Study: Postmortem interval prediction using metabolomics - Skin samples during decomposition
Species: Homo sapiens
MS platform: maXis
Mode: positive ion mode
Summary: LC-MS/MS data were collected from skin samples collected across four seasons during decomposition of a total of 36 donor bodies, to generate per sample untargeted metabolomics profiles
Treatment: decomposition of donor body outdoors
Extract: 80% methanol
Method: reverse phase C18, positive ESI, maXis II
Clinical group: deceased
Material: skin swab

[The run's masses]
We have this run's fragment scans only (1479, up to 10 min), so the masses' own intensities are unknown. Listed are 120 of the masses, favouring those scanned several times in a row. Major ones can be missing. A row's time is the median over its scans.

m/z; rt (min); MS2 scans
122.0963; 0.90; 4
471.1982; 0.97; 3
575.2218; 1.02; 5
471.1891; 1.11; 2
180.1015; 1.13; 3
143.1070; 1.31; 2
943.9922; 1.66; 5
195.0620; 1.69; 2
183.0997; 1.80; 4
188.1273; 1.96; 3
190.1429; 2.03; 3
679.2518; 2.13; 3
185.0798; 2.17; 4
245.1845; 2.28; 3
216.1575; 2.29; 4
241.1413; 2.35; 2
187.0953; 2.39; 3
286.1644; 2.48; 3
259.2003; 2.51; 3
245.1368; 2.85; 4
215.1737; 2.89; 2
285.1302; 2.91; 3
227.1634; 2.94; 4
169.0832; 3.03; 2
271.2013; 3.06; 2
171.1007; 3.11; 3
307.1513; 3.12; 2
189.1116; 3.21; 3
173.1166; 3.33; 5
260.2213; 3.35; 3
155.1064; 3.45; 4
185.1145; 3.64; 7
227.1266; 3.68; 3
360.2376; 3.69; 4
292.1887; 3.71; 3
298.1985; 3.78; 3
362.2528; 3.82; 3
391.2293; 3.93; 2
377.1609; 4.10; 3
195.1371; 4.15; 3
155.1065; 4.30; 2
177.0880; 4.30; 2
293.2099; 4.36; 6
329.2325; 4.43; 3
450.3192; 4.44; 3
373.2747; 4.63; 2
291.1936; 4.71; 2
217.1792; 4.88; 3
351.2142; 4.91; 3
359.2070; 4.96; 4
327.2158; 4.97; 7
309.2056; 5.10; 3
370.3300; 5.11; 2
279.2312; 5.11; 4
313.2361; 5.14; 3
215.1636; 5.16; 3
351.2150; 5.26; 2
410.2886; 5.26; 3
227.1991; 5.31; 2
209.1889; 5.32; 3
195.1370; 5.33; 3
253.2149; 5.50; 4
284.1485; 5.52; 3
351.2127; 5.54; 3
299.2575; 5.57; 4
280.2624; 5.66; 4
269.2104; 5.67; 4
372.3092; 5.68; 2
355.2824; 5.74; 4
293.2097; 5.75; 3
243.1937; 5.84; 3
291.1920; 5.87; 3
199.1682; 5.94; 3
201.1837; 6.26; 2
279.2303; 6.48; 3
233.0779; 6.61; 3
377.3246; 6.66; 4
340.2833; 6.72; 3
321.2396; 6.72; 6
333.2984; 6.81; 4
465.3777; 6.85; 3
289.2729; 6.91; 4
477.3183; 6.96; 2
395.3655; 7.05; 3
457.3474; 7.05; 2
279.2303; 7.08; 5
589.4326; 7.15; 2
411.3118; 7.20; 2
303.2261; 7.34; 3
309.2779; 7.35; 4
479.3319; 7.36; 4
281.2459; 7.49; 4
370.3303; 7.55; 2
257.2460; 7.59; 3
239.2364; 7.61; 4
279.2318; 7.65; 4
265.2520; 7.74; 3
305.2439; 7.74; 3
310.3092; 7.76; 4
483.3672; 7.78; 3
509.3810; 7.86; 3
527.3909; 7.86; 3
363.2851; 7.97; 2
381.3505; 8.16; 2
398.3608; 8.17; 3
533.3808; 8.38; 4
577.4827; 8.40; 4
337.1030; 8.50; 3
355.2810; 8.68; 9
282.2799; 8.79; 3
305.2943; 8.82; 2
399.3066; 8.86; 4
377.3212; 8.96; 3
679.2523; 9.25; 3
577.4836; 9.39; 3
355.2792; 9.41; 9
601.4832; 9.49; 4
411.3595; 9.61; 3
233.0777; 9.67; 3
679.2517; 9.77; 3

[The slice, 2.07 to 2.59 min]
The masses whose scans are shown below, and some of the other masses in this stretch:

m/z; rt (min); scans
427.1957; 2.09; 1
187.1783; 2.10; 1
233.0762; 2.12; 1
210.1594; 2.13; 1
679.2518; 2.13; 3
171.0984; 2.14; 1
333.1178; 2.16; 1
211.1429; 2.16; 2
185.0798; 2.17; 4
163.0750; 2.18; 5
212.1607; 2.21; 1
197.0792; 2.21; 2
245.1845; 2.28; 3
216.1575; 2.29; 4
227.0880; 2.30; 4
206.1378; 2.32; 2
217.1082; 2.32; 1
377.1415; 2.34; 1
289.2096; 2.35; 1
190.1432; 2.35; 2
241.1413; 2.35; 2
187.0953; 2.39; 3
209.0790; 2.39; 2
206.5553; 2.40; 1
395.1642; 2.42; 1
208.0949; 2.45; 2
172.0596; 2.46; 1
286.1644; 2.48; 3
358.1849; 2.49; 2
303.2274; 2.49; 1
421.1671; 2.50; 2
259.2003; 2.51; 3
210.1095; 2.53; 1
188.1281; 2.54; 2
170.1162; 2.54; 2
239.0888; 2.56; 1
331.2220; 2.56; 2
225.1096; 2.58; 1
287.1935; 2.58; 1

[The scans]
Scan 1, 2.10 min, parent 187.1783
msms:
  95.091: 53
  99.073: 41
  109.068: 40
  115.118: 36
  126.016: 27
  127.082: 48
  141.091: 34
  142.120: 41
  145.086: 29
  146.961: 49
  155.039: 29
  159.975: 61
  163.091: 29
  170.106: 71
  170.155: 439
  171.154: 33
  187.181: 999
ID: C10H23N2O+; most likely C10H22N2O as [M+H]+. No structure assigned. A better scan would help confirm this.
Fragment ions: 170.155 C10H20NO+ (loss of NH3) | 187.181 precursor

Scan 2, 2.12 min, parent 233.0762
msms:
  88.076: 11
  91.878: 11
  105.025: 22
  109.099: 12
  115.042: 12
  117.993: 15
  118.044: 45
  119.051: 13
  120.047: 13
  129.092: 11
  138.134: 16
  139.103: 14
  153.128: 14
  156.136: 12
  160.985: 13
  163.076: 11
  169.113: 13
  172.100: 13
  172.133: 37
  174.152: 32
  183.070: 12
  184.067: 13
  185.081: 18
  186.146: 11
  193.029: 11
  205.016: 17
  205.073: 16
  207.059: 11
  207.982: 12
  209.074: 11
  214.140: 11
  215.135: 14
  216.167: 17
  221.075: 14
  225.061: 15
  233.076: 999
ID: Best ion formula, uncertain: C11H14NaO4+. This ion alone may not settle the call.

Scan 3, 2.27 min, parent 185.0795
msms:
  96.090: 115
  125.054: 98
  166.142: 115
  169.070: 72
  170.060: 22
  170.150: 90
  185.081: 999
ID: Composition C9H13O4+; not identified further. A better scan would help confirm this.

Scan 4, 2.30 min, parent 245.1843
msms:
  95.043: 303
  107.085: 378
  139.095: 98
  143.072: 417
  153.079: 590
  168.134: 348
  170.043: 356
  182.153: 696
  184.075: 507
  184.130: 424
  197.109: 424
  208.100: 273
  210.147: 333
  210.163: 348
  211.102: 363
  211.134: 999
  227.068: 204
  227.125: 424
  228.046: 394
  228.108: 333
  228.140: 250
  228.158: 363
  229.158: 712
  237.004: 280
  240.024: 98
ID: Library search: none. No confident formula. Neutral losses: NH3 to 228.158, H2O + NH3 to 210.147.

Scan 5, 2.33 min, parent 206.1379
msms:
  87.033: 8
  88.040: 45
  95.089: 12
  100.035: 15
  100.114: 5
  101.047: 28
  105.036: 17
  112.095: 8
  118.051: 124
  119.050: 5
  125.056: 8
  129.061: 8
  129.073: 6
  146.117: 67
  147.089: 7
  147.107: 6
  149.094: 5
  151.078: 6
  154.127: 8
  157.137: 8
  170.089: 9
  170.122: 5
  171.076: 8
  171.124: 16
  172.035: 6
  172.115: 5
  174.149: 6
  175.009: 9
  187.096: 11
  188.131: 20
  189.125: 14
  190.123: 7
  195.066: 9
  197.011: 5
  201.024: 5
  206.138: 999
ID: Best ion formula, uncertain: C9H20NO4+.
Fragment ions: 88.040 C3H6NO2+ (loss of C6H14O2) | 100.114 C6H14N+ (loss of C3H6O4) | 118.051 C4H8NO3+ (loss of C5H12O) | 146.117 C7H16NO2+ (loss of C2H4O2) | 206.138 precursor

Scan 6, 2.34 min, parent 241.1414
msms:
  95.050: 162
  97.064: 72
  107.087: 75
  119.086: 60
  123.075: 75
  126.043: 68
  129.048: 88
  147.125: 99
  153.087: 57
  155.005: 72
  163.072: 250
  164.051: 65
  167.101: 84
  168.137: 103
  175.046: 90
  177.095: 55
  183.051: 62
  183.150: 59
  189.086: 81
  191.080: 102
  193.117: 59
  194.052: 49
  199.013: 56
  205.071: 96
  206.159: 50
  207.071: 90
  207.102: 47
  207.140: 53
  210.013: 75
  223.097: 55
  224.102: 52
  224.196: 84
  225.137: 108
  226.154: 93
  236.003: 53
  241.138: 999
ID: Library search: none. No confident formula. By mass alone: 147.125 C5H15N4O+, 119.086 C9H11+.

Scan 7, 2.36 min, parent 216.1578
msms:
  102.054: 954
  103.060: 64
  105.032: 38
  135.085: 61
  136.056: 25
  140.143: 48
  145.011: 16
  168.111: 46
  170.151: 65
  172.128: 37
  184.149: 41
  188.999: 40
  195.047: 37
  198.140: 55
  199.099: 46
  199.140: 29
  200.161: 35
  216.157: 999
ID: C11H22NO3+; most likely C11H21NO3 as [M+H]+. No structure assigned. A better scan would help confirm this.
Fragment ions: 102.054 C4H8NO2+ (loss of C7H14O) | 105.032 C7H5O+ | 140.143 C9H18N+ (loss of C2H4O3) | 216.157 precursor

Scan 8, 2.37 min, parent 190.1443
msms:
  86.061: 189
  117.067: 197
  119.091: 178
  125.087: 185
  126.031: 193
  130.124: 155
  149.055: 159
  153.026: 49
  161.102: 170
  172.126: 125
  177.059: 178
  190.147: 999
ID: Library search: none. No confident formula. Neutral losses: C2H4O2 to 130.124. By mass alone: 86.061 C4H8NO+.

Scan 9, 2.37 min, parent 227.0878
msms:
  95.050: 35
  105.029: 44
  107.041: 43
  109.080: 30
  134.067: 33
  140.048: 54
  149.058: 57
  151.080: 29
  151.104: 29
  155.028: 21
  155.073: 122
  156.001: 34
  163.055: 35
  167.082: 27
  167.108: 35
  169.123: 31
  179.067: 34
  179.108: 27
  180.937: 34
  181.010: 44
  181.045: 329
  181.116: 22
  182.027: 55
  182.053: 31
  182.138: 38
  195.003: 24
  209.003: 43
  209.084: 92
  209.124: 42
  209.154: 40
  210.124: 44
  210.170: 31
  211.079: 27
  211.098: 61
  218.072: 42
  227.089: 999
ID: Best ion formula, uncertain: C9H16NaO5+. This ion alone may not settle the call.

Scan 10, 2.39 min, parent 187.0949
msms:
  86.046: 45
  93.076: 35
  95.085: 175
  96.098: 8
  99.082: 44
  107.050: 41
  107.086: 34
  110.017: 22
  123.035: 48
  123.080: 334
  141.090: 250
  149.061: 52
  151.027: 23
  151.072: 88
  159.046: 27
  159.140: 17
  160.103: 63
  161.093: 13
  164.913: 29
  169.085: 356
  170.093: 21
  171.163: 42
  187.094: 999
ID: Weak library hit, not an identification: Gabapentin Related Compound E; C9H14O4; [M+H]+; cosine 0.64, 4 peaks. Candidate ion formulas, none certain: C9H15O4+ 0.93. If right, neutral C9H14O4, [M+H]+. If C9H15O4+: assigned ions: 169.085 C9H13O3+, 141.090 C8H13O2+, 123.080 C8H11O+, 107.086 C8H11+, 107.050 C7H7O+, 99.082 C6H11O+, 95.085 C7H11+. Neutral losses: H2O to 169.085, CH2O2 to 141.090, CH2O2 + H2O to 123.080.

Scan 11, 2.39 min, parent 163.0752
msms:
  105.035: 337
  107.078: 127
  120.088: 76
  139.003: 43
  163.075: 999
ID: Best ion formula, uncertain: C10H11O2+.
Fragment ions: 105.035 C7H5O+ (loss of C3H6O) | 163.075 precursor
Structure candidates for C10H10O2 [M+H]+, most likely first: 0.25 Benzoylacetone, CC(=O)CC(=O)c1ccccc1 | 0.08 Allyl benzoate, C=CCOC(=O)c1ccccc1 | 0.06 [6-(2-methoxyethenyl)cyclohexa-2,4-dien-1-ylidene]methanone, COC=CC1C=CC=CC1=C=O | 0.61 something else

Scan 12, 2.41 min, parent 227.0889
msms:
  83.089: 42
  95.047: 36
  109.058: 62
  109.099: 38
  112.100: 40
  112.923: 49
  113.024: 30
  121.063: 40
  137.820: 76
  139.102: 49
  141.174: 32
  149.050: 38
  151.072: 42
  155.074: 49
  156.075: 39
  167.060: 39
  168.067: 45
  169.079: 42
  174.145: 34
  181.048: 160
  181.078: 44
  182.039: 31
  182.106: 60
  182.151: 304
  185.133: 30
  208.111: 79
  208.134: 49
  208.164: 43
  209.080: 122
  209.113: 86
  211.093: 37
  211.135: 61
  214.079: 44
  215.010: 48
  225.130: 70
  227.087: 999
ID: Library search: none. No confident formula. Neutral losses: H2O to 209.080, C2H6O to 181.048, C5H8O4 to 95.047.

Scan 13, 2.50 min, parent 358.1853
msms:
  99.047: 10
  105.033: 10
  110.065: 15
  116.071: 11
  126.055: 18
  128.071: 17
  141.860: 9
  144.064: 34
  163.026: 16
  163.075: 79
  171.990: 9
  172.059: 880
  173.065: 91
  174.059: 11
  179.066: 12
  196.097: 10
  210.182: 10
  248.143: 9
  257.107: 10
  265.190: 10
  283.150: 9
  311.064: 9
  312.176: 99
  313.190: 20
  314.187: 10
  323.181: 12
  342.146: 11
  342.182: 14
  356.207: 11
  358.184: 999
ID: Best ion formula, uncertain: C17H28NO7+.
Fragment ions: 163.075 C10H11O2+ (loss of C7H17NO5) | 172.059 C7H10NO4+ (loss of C10H18O3) | 358.184 precursor

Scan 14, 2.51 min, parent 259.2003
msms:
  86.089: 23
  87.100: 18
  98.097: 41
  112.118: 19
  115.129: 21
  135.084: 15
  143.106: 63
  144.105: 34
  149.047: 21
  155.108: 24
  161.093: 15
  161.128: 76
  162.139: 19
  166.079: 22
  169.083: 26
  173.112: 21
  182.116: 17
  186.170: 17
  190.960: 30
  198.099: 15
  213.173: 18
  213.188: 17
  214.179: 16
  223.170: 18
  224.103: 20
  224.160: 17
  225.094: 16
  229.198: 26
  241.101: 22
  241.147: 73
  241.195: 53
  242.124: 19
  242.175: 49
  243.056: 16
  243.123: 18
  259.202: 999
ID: Best ion formula, uncertain: C13H27N2O3+.

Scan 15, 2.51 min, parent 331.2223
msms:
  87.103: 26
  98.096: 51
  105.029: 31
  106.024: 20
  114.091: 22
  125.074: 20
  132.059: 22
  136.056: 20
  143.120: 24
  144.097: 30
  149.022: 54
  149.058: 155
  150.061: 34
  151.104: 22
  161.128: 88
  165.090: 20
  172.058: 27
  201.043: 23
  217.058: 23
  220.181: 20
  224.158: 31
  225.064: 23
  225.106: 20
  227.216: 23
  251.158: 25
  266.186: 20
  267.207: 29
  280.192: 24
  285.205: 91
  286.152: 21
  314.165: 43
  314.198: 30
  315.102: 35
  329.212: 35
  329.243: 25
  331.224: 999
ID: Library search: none. No confident formula. Neutral losses: NH3 to 314.198, CH2O2 + H2O to 267.207. By mass alone: 143.120 C7H15N2O+, 98.096 C6H12N+.

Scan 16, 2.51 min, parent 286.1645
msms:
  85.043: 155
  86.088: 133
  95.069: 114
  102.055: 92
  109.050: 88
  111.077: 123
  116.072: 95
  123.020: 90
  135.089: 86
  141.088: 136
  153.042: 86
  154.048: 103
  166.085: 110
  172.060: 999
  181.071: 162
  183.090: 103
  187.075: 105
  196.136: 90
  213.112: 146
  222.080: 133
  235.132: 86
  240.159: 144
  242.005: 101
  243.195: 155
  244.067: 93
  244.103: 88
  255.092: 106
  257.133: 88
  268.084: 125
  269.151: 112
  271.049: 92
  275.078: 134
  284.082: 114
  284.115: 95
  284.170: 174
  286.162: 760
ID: Composition C14H24NO5+; not identified further. A better scan would help confirm this.

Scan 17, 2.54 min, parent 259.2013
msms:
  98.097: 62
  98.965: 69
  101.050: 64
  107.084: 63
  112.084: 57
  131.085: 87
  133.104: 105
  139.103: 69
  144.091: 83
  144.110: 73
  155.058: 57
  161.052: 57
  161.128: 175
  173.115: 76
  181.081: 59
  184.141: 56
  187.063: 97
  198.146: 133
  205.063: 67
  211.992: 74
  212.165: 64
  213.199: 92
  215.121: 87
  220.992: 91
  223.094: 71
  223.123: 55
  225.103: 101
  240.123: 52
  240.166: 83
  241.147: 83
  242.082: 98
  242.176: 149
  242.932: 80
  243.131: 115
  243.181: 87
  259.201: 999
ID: Best ion formula, uncertain: C13H27N2O3+.

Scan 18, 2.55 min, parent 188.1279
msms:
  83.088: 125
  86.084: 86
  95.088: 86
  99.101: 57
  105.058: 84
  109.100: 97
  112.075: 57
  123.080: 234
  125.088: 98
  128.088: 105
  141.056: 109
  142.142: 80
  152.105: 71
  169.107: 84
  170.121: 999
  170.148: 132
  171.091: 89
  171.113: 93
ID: Best ion formula, uncertain: C9H18NO3+.

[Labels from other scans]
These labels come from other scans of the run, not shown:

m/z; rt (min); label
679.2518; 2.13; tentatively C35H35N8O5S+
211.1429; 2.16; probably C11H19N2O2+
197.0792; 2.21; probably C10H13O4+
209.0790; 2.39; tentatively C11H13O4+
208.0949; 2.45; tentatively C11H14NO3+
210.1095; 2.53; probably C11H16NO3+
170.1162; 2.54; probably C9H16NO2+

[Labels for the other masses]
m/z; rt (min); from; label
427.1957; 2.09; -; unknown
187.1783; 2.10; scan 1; probably C10H22N2O [M+H]+
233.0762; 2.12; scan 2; tentatively C11H14NaO4+
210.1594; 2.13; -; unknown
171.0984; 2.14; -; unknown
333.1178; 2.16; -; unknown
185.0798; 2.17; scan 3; probably C9H13O4+
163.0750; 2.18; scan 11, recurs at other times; tentatively C10H11O2+ (perhaps background, or a peak's tail)
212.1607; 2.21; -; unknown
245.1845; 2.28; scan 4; unknown
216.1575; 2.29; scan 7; probably C11H21NO3 [M+H]+
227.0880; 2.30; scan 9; tentatively C9H16NaO5+
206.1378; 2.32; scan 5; tentatively C9H20NO4+
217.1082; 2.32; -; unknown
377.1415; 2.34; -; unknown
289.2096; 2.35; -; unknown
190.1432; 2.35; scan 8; unknown
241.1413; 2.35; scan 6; unknown
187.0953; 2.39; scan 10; unknown
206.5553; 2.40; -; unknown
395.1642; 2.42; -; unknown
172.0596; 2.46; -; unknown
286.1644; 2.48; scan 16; probably C14H24NO5+
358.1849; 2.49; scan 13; tentatively C17H28NO7+
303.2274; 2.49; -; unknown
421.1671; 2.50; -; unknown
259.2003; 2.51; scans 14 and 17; tentatively C13H27N2O3+
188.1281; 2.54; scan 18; tentatively C9H18NO3+
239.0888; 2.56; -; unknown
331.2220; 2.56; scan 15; unknown
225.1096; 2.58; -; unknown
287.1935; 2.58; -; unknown